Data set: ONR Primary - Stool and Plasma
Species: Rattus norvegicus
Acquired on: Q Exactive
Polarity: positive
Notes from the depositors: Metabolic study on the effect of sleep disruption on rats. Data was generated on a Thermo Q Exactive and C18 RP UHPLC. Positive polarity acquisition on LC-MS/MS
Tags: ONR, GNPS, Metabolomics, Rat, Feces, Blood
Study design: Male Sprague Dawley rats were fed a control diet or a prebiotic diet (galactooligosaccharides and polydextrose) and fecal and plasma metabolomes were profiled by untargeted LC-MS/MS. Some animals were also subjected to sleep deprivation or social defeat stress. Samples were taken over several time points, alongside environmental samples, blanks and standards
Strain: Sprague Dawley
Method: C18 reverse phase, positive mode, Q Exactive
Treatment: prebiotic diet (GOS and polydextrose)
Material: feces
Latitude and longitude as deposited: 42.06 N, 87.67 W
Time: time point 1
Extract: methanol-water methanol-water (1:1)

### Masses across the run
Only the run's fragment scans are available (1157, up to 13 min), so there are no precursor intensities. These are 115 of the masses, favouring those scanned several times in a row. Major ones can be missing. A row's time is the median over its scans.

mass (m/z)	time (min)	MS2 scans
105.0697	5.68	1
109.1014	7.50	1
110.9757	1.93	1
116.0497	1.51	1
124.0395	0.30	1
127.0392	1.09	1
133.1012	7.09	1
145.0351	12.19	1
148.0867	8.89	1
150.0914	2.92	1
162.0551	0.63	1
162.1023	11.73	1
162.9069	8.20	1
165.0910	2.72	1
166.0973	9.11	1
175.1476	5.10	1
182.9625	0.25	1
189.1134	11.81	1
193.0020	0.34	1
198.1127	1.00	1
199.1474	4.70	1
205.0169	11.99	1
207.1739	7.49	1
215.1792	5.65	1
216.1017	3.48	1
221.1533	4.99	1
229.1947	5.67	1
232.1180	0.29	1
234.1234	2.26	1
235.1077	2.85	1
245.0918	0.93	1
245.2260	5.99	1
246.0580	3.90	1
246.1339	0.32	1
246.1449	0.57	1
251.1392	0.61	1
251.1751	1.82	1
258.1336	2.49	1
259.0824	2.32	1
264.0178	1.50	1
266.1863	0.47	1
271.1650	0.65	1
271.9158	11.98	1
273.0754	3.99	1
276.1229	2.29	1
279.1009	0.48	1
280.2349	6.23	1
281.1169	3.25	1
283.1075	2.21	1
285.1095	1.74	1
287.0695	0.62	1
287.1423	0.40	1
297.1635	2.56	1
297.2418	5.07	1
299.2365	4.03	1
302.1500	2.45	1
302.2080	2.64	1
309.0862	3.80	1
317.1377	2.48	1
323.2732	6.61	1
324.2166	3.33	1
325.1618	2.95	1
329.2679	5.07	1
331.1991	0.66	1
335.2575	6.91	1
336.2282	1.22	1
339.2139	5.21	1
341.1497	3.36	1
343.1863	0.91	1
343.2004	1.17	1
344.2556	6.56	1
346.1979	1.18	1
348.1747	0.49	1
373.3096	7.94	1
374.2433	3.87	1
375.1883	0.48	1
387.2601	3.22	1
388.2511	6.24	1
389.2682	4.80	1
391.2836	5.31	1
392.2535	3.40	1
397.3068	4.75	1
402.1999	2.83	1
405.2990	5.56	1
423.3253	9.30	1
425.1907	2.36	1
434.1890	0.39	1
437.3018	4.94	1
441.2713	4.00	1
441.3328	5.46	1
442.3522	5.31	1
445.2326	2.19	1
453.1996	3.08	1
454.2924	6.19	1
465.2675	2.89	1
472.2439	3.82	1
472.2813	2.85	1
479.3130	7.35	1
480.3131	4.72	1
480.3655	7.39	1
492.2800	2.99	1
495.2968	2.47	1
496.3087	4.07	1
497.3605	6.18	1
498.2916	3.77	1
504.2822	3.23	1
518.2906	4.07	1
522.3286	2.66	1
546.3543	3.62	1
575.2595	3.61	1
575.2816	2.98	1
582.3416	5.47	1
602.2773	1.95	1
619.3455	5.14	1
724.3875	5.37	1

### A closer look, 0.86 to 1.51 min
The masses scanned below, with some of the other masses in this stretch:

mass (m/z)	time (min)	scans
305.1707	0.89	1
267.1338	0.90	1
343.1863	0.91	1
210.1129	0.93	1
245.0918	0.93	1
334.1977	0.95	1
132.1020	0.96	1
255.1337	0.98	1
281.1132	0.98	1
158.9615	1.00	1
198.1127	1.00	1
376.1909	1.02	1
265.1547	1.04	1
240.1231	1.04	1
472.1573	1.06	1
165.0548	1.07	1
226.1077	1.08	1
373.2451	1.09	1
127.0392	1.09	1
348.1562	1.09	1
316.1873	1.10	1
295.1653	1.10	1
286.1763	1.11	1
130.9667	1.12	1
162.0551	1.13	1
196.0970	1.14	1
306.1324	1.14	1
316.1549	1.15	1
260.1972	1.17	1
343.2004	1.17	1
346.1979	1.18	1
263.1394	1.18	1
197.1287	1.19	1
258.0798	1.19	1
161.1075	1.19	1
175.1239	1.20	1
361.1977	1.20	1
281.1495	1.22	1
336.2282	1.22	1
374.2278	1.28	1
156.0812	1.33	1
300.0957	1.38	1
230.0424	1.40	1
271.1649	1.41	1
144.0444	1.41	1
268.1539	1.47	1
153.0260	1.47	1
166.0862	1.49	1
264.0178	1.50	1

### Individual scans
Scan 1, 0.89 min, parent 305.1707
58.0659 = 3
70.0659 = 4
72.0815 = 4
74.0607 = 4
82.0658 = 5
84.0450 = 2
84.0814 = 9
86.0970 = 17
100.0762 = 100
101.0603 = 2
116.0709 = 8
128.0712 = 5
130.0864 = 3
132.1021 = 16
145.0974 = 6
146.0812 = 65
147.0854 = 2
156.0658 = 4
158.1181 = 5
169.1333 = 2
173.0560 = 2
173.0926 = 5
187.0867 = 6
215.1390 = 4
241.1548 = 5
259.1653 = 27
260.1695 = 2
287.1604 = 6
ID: C13H25N2O6+; most likely C13H24N2O6 as [M+H]+. No structure assigned. Estimated probability 0.99. Likely class: Carboxylic acids and derivatives.
Possible structures for C13H24N2O6 [M+H]+ (probability): CCC(C)C(NC(=O)C(NC(C)C(=O)O)C(C)O)C(=O)O (in silico), p=5%; CCC(C)C(NC(=O)C(C)NC(C(=O)O)C(C)O)C(=O)O (in silico), p=5%; not listed, p=90%
Peaks: 70.0659 = C4H8N+; 72.0815 = C4H10N+; 74.0607 = C3H8NO+; 82.0658 = C5H8N+; 84.0814 = C5H10N+; 86.0970 = C5H12N+; 100.0762 = C5H10NO+; 116.0709 = C5H10NO2+; 128.0712 = C6H10NO2+; 132.1021 = C6H14NO2+; 145.0974 = C6H13N2O2+; 146.0812 = C6H12NO3+; 158.1181 = C8H16NO2+; 173.0926 = C7H13N2O3+; 187.0867 = C11H11N2O+; 215.1390 = C10H19N2O3+ (loss of C3H6O3); 241.1548 = C12H21N2O3+ (loss of CH2O2 + H2O); 259.1653 = C12H23N2O4+ (loss of CH2O2); 287.1604 = C13H23N2O5+ (loss of H2O)

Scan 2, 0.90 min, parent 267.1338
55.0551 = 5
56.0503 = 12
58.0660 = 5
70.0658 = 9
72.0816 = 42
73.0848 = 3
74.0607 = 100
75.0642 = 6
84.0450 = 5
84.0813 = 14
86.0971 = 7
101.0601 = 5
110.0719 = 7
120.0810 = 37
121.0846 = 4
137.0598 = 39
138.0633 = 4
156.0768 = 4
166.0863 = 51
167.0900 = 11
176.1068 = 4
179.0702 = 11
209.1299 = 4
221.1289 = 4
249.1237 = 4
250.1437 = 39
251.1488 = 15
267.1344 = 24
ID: C13H18N2O4, [M+H]+: H-Thr-Phe-OH or an isomer (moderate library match). CC(O)C(N)C(=O)NC(Cc1ccccc1)C(=O)O. Belongs to Carboxylic acids and derivatives.
Peaks: 56.0503 = C3H6N+; 58.0660 = C3H8N+; 70.0658 = C4H8N+; 72.0816 = C4H10N+; 74.0607 = C3H8NO+; 84.0450 = C4H6NO+; 84.0813 = C5H10N+; 86.0971 = C5H12N+; 120.0810 = C8H10N+; 137.0598 = C8H9O2+; 166.0863 = C9H12NO2+; 179.0702 = C10H11O3+ (loss of C3H8N2O); 221.1289 = C12H17N2O2+ (loss of CH2O2); 249.1237 = C13H17N2O3+ (loss of H2O); 267.1344 = C13H19N2O4+ precursor

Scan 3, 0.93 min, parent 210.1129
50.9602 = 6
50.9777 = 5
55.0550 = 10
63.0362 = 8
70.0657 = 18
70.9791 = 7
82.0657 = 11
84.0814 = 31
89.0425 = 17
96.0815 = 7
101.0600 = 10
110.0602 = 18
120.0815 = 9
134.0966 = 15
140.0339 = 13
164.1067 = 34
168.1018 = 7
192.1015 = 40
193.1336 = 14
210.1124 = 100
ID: Ion formula probably C11H16NO3+. Estimated probability 0.88.
Peaks: 55.0550 = C4H7+; 70.0657 = C4H8N+; 82.0657 = C5H8N+; 84.0814 = C5H10N+; 96.0815 = C6H10N+; 101.0600 = C5H9O2+; 110.0602 = C6H8NO+; 120.0815 = C8H10N+ (loss of C3H6O3); 134.0966 = C9H12N+ (loss of C2H4O3); 140.0339 = C6H6NO3+ (loss of C5H10); 164.1067 = C10H14NO+ (loss of CH2O2); 168.1018 = C9H14NO2+ (loss of C2H2O); 192.1015 = C11H14NO2+ (loss of H2O); 210.1124 = C11H16NO3+ precursor

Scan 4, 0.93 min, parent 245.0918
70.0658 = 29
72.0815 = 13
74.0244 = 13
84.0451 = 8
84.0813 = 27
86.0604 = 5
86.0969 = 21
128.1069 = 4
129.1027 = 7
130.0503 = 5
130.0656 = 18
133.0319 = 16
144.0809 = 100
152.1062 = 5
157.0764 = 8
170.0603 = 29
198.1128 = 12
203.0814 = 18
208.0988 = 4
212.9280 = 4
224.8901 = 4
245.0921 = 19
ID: Losses from the precursor: C2H2O to 203.0814, C2H5NO2 to 170.0603. Formula candidates: C13H13N2O3+ 0.70. The first would be C13H12N2O3 as [M+H]+. Under C13H13N2O3+: fragment formulas: 203.0814 C11H11N2O2+, 170.0603 C11H8NO+, 157.0764 C10H9N2+, 144.0809 C10H10N+, 130.0656 C9H8N+, 130.0503 C5H8NO3+, 86.0604 C4H8NO+, 84.0451 C4H6NO+, 74.0244 C2H4NO2+, 70.0658 C4H8N+.

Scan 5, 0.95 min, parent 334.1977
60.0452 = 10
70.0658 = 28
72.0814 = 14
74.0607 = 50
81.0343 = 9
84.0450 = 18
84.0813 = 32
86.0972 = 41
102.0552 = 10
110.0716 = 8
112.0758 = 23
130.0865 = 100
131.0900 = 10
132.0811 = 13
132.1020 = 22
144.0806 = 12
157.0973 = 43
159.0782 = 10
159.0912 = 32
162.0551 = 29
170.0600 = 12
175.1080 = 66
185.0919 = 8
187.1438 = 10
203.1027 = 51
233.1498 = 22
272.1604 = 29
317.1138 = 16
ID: [M+H]+ of C14H27N3O6; a weak lead is Thr-Thr-Leu, CC(C)CC(NC(=O)C(NC(=O)C(N)C(C)O)C(C)O)C(=O)O or something close to it. Estimated probability 0.51.
Possible structures for C14H27N3O6 [M+H]+ (probability): Thr-Thr-Leu, CC(C)CC(NC(=O)C(NC(=O)C(N)C(C)O)C(C)O)C(=O)O, p=15%; Thr-Thr-Ile, CCC(C)C(NC(=O)C(NC(=O)C(N)C(C)O)C(C)O)C(=O)O, p=11%; not listed, p=74%
Peaks: 60.0452 = C2H6NO+; 70.0658 = C4H8N+; 72.0814 = C4H10N+; 74.0607 = C3H8NO+; 81.0343 = C5H5O+; 84.0450 = C4H6NO+; 84.0813 = C5H10N+; 86.0972 = C5H12N+; 102.0552 = C4H8NO2+; 110.0716 = C5H8N3+; 112.0758 = C6H10NO+; 130.0865 = C6H12NO2+; 132.0811 = C9H10N+; 132.1020 = C6H14NO2+; 144.0806 = C10H10N+; 157.0973 = C7H13N2O2+; 159.0912 = C10H11N2+; 162.0551 = C9H8NO2+; 170.0600 = C11H8NO+; 175.1080 = C7H15N2O3+; 185.0919 = C8H13N2O3+; 187.1438 = C9H19N2O2+; 203.1027 = C8H15N2O4+; 233.1498 = C10H21N2O4+; 272.1604 = C12H22N3O4+ (loss of C2H6O2)

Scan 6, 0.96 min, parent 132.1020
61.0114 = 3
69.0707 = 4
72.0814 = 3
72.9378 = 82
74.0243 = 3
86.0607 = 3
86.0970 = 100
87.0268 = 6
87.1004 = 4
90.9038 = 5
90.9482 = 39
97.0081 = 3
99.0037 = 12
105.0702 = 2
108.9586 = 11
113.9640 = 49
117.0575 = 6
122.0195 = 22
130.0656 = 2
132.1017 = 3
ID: C6H14NO2+; most likely C6H13NO2 as [M+H]+. No structure assigned. Much of the strong signal is not assigned to this ion.

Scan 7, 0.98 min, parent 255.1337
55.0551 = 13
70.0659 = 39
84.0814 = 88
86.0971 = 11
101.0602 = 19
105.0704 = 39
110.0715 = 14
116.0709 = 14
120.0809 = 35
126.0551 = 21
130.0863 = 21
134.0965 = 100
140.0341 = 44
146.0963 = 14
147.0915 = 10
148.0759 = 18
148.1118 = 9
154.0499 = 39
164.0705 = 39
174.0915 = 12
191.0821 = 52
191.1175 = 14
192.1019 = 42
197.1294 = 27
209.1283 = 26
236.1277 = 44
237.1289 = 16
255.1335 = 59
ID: The ion is C12H19N2O4+. Estimated probability 0.98. Likely class: Carboxylic acids and derivatives.
Possible structures for C12H18N2O4 [M+H]+ (probability): Pyridosine, Cc1cc(=O)c(O)cn1CCCCC(N)C(=O)O, p=8%; Furosine, NC(CCCCNCC(=O)c1ccco1)C(=O)O, p=6%; not listed, p=86%
Peaks: 55.0551 = C4H7+; 70.0659 = C4H8N+; 84.0814 = C5H10N+; 86.0971 = C5H12N+; 101.0602 = C5H9O2+; 105.0704 = C8H9+; 116.0709 = C5H10NO2+; 120.0809 = C8H10N+; 126.0551 = C6H8NO2+; 130.0863 = C6H12NO2+; 134.0965 = C9H12N+; 140.0341 = C6H6NO3+; 146.0963 = C10H12N+; 147.0915 = C9H11N2+; 148.0759 = C9H10NO+; 148.1118 = C10H14N+; 154.0499 = C7H8NO3+; 164.0705 = C9H10NO2+ (loss of C3H9NO2); 174.0915 = C11H12NO+; 191.0821 = C10H11N2O2+; 191.1175 = C11H15N2O+ (loss of CH2O2 + H2O); 192.1019 = C11H14NO2+ (loss of CH5NO2); 197.1294 = C10H17N2O2+ (loss of C2H2O2); 209.1283 = C11H17N2O2+ (loss of CH2O2); 255.1335 = C12H19N2O4+ precursor

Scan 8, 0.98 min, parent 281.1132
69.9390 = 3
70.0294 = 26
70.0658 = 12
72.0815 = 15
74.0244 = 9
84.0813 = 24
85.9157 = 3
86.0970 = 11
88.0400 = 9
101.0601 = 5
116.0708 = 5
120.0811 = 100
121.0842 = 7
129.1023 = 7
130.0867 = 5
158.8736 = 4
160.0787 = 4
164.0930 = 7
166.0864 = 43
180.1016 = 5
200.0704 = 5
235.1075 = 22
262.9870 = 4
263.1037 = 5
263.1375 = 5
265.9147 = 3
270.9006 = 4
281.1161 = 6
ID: Likely Asp-Phe, NC(CC(=O)O)C(=O)NC(Cc1ccccc1)C(=O)O or a close isomer (C13H16N2O5, [M+H]+). Estimated probability 0.74. Likely class: Carboxylic acids and derivatives.
Possible structures for C13H16N2O5 [M+H]+ (probability): Asp-Phe, NC(CC(=O)O)C(=O)NC(Cc1ccccc1)C(=O)O, p=47%; beta-aspartyl-phenylalanine, NC(CC(=O)NC(Cc1ccccc1)C(=O)O)C(=O)O, p=8%; not listed, p=45%
Peaks: 70.0294 = C3H4NO+; 70.0658 = C4H8N+; 72.0815 = C4H10N+; 74.0244 = C2H4NO2+; 84.0813 = C5H10N+; 86.0970 = C5H12N+; 88.0400 = C3H6NO2+; 101.0601 = C5H9O2+; 116.0708 = C5H10NO2+; 120.0811 = C8H10N+; 129.1023 = C6H13N2O+; 130.0867 = C6H12NO2+; 166.0864 = C9H12NO2+; 180.1016 = C10H14NO2+; 200.0704 = C12H10NO2+; 235.1075 = C12H15N2O3+ (loss of CH2O2); 263.1037 = C13H15N2O4+ (loss of H2O); 281.1161 = C13H17N2O5+ precursor

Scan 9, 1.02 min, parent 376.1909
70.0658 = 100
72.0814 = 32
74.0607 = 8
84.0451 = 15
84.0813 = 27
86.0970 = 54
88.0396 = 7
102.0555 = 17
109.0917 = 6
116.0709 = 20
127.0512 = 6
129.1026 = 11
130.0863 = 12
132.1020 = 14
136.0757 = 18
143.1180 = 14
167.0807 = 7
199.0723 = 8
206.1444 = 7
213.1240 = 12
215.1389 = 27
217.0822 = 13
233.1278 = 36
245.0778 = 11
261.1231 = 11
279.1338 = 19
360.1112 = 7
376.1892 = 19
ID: Ion formula probably C16H30N3O5S+. The call may need more than this one scan. Estimated probability 0.54.
Peaks: 70.0658 = C4H8N+; 72.0814 = C4H10N+; 74.0607 = C3H8NO+; 84.0451 = C4H6NO+; 84.0813 = C5H10N+; 86.0970 = C5H12N+; 88.0396 = C3H6NO2+; 102.0555 = C4H8NO2+; 116.0709 = C5H10NO2+; 127.0512 = C5H7N2O2+; 129.1026 = C6H13N2O+; 130.0863 = C6H12NO2+; 132.1020 = C6H14NO2+; 136.0757 = C8H10NO+; 143.1180 = C7H15N2O+; 199.0723 = C8H11N2O4+; 213.1240 = C10H17N2O3+; 215.1389 = C10H19N2O3+; 217.0822 = C8H13N2O5+; 233.1278 = C13H17N2O2+; 261.1231 = C14H17N2O3+; 279.1338 = C14H19N2O4+; 376.1892 = C16H30N3O5S+ precursor

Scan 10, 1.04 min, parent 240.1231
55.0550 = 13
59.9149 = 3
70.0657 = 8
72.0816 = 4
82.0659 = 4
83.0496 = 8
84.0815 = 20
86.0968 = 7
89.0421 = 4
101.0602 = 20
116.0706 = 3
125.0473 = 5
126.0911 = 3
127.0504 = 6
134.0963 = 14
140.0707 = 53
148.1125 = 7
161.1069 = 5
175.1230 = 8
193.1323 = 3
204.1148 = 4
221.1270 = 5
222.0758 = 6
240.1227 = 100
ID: C12H18NO4+; most likely C12H17NO4 as [M+H]+. No structure assigned. This scan alone may not settle the call. Estimated probability 0.72.
Peaks: 55.0550 = C4H7+; 70.0657 = C4H8N+; 72.0816 = C4H10N+; 82.0659 = C5H8N+; 83.0496 = C5H7O+; 84.0815 = C5H10N+; 86.0968 = C5H12N+; 101.0602 = C5H9O2+; 116.0706 = C5H10NO2+; 126.0911 = C7H12NO+; 134.0963 = C9H12N+; 140.0707 = C7H10NO2+; 148.1125 = C10H14N+ (loss of C2H4O4); 240.1227 = C12H18NO4+ precursor

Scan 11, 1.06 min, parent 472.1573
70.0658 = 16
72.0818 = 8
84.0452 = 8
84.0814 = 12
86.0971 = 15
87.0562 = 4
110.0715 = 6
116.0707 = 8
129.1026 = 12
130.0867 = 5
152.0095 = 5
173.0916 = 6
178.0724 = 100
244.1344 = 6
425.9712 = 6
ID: Tentatively 10-Formyldihydrofolate, Nc1nc2c(c(=O)[nH]1)N=C(CN(C=O)c1ccc(C(=O)NC(CCC(=O)O)C(=O)O)cc1)CN2 (C20H21N7O7, [M+H]+). Estimated probability 0.67.
Possible structures for C20H21N7O7 [M+H]+ (probability): 10-Formyldihydrofolate, Nc1nc2c(c(=O)[nH]1)N=C(CN(C=O)c1ccc(C(=O)NC(CCC(=O)O)C(=O)O)cc1)CN2, p=67%; Nc1nc2c(c(=O)[nH]1)N=C(CNc1ccc(C(=O)NC(CCC(=O)OC=O)C(=O)O)cc1)CN2, p=7%; Nc1nc2c(c(=O)[nH]1)N(C=O)C(CNc1ccc(C(=O)NC(CCC(=O)O)C(=O)O)cc1)C=N2, p=5%; Nc1nc2c(c(=O)[nH]1)N=C(CNc1ccc(C(=O)N(C=O)C(CCC(=O)O)C(=O)O)cc1)CN2, p=4%; not listed, p=17%
Peaks: 70.0658 = C4H8N+; 72.0818 = C4H10N+; 84.0452 = C4H6NO+; 84.0814 = C5H10N+; 86.0971 = C5H12N+; 87.0562 = C3H7N2O+; 110.0715 = C5H8N3+; 116.0707 = C5H10NO2+; 129.1026 = C6H13N2O+; 130.0867 = C6H12NO2+; 173.0916 = C7H13N2O3+; 178.0724 = C7H8N5O+; 244.1344 = C15H18NO2+

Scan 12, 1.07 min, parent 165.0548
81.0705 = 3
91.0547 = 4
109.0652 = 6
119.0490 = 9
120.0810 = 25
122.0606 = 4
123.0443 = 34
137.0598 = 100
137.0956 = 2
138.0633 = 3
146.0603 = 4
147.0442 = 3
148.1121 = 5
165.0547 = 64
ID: The ion is best explained as C9H9O3+.
Peaks: 109.0652 = C7H9O+ (loss of C2O2); 119.0490 = C8H7O+ (loss of CH2O2); 123.0443 = C7H7O2+ (loss of C2H2O); 137.0598 = C8H9O2+ (loss of CO); 165.0547 = C9H9O3+ precursor

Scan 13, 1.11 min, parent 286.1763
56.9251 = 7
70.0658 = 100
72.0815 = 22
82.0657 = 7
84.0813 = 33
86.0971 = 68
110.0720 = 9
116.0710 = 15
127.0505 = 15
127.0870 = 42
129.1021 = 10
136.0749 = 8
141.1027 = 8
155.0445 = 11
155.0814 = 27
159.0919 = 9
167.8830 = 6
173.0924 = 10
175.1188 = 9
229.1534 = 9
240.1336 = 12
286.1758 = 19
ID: C13H24N3O4+; most likely C13H23N3O4 as [M+H]+. No structure assigned. Estimated probability 0.96.
Possible structures for C13H23N3O4 [M+H]+ (probability): Gly-Pro-Ile, CCC(C)C(NC(=O)C1CCCN1C(=O)CN)C(=O)O, p=15%; Gly-Pro-Leu, CC(C)CC(NC(=O)C1CCCN1C(=O)CN)C(=O)O, p=10%; not listed, p=75%
Peaks: 70.0658 = C4H8N+; 72.0815 = C4H10N+; 82.0657 = C5H8N+; 84.0813 = C5H10N+; 86.0971 = C5H12N+; 110.0720 = C5H8N3+; 116.0710 = C5H10NO2+; 127.0505 = C5H7N2O2+; 127.0870 = C6H11N2O+; 129.1021 = C6H13N2O+; 141.1027 = C7H13N2O+; 155.0445 = C6H7N2O3+; 155.0814 = C7H11N2O2+; 159.0919 = C10H11N2+; 173.0924 = C7H13N2O3+; 240.1336 = C11H18N3O3+ (loss of C2H6O); 286.1758 = C13H24N3O4+ precursor

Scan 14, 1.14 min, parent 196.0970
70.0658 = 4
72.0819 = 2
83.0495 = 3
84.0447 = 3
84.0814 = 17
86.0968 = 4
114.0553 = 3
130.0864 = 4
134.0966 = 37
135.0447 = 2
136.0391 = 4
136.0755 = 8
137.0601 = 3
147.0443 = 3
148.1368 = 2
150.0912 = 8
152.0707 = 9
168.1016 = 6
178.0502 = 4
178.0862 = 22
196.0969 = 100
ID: C10H14NO3+; most likely C10H13NO3 as [M+H]+. No structure assigned. Estimated probability 0.88.
Possible structures for C10H13NO3 [M+H]+ (probability): N-Acetyldopamine, CC(=O)NCCc1ccc(O)c(O)c1, p=24%; N-Methyltyrosine, CNC(Cc1ccc(O)cc1)C(=O)O, p=5%; 8a-hydroxy-4,7-dimethyl-2,3-dihydro-1,4-benzoxazin-6-one, CC1=CC2(O)OCCN(C)C2=CC1=O, p=3%; not listed, p=68%
Peaks: 70.0658 = C4H8N+; 72.0819 = C4H10N+; 83.0495 = C5H7O+; 84.0447 = C4H6NO+; 84.0814 = C5H10N+; 114.0553 = C5H8NO2+ (loss of C5H6O); 130.0864 = C6H12NO2+ (loss of C4H2O); 134.0966 = C9H12N+ (loss of CH2O3); 135.0447 = C8H7O2+ (loss of C2H7NO); 136.0391 = C7H6NO2+ (loss of C3H8O); 136.0755 = C8H10NO+ (loss of C2H4O2); 137.0601 = C8H9O2+ (loss of C2H5NO); 147.0443 = C9H7O2+; 150.0912 = C9H12NO+ (loss of CH2O2); 152.0707 = C8H10NO2+ (loss of C2H4O); 168.1016 = C9H14NO2+ (loss of CO); 178.0862 = C10H12NO2+ (loss of H2O); 196.0969 = C10H14NO3+ precursor

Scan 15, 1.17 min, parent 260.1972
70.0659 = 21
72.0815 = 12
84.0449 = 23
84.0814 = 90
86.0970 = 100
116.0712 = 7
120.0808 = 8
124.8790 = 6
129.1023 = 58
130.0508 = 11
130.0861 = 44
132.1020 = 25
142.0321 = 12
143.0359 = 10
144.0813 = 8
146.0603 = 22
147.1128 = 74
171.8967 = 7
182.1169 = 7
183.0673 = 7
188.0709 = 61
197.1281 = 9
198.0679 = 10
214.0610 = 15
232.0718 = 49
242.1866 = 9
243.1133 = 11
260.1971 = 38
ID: C12H26N3O3+; most likely C12H25N3O3 as [M+H]+. No structure assigned. Estimated probability 0.97. Likely class: Carboxylic acids and derivatives.
Peaks: 70.0659 = C4H8N+; 72.0815 = C4H10N+; 84.0449 = C4H6NO+; 84.0814 = C5H10N+; 86.0970 = C5H12N+; 116.0712 = C5H10NO2+; 120.0808 = C8H10N+; 129.1023 = C6H13N2O+; 130.0508 = C5H8NO3+; 130.0861 = C6H12NO2+; 132.1020 = C6H14NO2+; 147.1128 = C6H15N2O2+; 197.1281 = C10H17N2O2+; 242.1866 = C12H24N3O2+ (loss of H2O); 260.1971 = C12H26N3O3+ precursor

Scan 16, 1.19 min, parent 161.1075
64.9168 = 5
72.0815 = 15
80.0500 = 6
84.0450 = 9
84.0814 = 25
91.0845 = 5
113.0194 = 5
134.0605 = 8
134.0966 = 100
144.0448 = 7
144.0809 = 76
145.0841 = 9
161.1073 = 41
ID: C10H13N2+; most likely C10H12N2 as [M+H]+. No structure assigned. Estimated probability 0.85.
Possible structures for C10H12N2 [M+H]+ (probability): Anatabine, C1=CCC(c2cccnc2)NC1, p=13%; Tryptamine, NCCc1c[nH]c2ccccc12, p=9%; not listed, p=78%
Peaks: 72.0815 = C4H10N+ (loss of C6H3N); 80.0500 = C5H6N+ (loss of C5H7N); 84.0814 = C5H10N+ (loss of C5H3N); 134.0966 = C9H12N+ (loss of HCN); 144.0809 = C10H10N+ (loss of NH3); 161.1073 = C10H13N2+ precursor

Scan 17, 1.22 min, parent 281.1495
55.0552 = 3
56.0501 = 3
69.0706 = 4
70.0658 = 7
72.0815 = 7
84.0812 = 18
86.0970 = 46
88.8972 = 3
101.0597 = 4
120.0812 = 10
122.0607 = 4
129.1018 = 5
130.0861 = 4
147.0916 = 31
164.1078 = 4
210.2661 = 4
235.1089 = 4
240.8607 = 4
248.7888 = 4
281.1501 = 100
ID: The ion is C14H21N2O4+. Estimated probability 0.95.
Peaks: 55.0552 = C4H7+; 56.0501 = C3H6N+; 69.0706 = C5H9+; 70.0658 = C4H8N+; 72.0815 = C4H10N+; 84.0812 = C5H10N+; 86.0970 = C5H12N+; 101.0597 = C5H9O2+; 120.0812 = C8H10N+; 122.0607 = C7H8NO+; 129.1018 = C6H13N2O+; 130.0861 = C6H12NO2+; 147.0916 = C9H11N2+; 164.1078 = C10H14NO+; 235.1089 = C12H15N2O3+ (loss of C2H6O); 281.1501 = C14H21N2O4+ precursor

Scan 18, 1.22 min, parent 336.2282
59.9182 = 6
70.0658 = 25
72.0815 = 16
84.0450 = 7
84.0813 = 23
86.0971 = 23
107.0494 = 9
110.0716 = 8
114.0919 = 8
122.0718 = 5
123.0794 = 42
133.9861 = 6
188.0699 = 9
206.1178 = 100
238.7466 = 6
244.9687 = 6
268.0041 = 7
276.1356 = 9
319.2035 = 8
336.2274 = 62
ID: Ion formula probably C18H30N3O3+. Estimated probability 0.57.
Possible structures for C18H29N3O3 [M+H]+ (probability): CC(=O)NCCCCNCCCNC(=O)CCc1ccc(O)cc1 (in silico), p=17%; not listed, p=83%
Peaks: 70.0658 = C4H8N+; 72.0815 = C4H10N+; 84.0450 = C4H6NO+; 84.0813 = C5H10N+; 86.0971 = C5H12N+; 107.0494 = C7H7O+; 110.0716 = C5H8N3+; 114.0919 = C6H12NO+; 122.0718 = C6H8N3+; 123.0794 = C6H9N3+•; 206.1178 = C12H16NO2+; 319.2035 = C18H27N2O3+ (loss of NH3); 336.2274 = C18H30N3O3+ precursor

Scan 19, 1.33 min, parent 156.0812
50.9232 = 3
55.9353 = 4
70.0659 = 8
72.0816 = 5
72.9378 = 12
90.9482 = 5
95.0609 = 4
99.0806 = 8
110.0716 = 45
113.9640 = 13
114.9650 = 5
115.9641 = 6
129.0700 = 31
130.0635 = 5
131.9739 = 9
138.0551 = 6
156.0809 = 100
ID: Ion formula probably C11H10N+.

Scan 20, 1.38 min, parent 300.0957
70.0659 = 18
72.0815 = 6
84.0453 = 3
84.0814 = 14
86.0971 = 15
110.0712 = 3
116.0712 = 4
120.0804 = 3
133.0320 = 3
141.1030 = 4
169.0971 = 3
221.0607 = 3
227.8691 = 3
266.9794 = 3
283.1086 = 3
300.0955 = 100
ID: By mass alone: 141.1030 C7H13N2O+, 120.0804 C8H10N+, 116.0712 C5H10NO2+, 110.0712 C5H8N3+, 86.0971 C5H12N+, 84.0814 C5H10N+, 84.0453 C4H6NO+, 72.0815 C4H10N+, 70.0659 C4H8N+.

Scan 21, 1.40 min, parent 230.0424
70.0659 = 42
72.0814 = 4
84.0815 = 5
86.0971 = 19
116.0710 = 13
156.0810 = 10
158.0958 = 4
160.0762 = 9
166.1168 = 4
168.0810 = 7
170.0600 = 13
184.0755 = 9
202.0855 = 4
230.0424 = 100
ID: The ion is C10H9NNaO4+. Another ion of the same compound would help confirm this.

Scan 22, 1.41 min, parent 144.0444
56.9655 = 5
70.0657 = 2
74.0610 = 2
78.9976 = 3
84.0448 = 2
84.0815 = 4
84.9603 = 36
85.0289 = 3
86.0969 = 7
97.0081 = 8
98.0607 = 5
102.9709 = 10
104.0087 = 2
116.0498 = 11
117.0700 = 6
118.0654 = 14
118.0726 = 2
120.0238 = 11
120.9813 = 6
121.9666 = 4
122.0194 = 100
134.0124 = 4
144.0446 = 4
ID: Ion formula probably C9H6NO+. This scan alone may not settle the call.

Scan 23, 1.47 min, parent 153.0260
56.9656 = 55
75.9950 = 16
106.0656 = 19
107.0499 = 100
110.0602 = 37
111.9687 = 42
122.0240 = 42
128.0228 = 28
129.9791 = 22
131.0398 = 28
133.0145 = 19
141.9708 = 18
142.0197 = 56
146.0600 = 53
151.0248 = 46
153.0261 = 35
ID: By mass alone: 107.0499 C7H7O+.

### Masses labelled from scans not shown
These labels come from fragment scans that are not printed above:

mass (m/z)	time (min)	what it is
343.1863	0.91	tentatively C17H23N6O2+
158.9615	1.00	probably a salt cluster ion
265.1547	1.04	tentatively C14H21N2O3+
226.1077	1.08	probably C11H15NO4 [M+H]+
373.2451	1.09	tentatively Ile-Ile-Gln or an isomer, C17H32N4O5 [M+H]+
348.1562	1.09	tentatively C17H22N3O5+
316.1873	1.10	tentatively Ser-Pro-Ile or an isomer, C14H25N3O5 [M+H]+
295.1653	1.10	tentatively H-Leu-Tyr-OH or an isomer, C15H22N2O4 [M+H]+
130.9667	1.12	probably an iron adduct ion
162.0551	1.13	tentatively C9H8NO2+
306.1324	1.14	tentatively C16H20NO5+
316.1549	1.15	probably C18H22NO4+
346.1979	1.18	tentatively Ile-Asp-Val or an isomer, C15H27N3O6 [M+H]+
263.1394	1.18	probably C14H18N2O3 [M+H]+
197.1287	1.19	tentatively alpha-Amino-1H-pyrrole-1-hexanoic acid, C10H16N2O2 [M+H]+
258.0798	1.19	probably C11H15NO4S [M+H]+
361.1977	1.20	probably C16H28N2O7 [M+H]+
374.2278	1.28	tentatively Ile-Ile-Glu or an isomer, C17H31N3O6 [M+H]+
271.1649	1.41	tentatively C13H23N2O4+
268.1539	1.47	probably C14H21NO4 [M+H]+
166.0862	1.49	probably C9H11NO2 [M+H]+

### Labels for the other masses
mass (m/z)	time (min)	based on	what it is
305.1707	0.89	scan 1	probably C13H24N2O6 [M+H]+
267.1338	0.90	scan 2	tentatively H-Thr-Phe-OH or an isomer, C13H18N2O4 [M+H]+
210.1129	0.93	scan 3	tentatively C11H16NO3+
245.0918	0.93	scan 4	no label
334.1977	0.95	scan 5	tentatively Thr-Thr-Leu or an isomer, C14H27N3O6 [M+H]+
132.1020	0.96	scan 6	probably C6H13NO2 [M+H]+ (the spectrum may be mixed)
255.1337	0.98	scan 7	C12H19N2O4+
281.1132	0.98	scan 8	likely Asp-Phe or an isomer, C13H16N2O5 [M+H]+
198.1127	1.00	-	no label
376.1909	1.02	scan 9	tentatively C16H30N3O5S+
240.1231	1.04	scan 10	probably C12H17NO4 [M+H]+
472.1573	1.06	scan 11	tentatively 10-Formyldihydrofolate, C20H21N7O7 [M+H]+
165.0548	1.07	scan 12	C9H9O3+
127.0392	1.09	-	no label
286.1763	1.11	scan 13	probably C13H23N3O4 [M+H]+
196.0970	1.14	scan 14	probably C10H13NO3 [M+H]+
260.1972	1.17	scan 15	probably C12H25N3O3 [M+H]+
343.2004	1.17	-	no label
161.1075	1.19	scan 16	probably C10H12N2 [M+H]+
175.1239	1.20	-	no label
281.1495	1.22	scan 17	C14H21N2O4+
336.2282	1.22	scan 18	tentatively C18H30N3O3+
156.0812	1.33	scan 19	tentatively C11H10N+
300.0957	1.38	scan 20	no label
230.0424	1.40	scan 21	probably C10H9NNaO4+
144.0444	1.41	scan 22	tentatively C9H6NO+
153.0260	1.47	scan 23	no label
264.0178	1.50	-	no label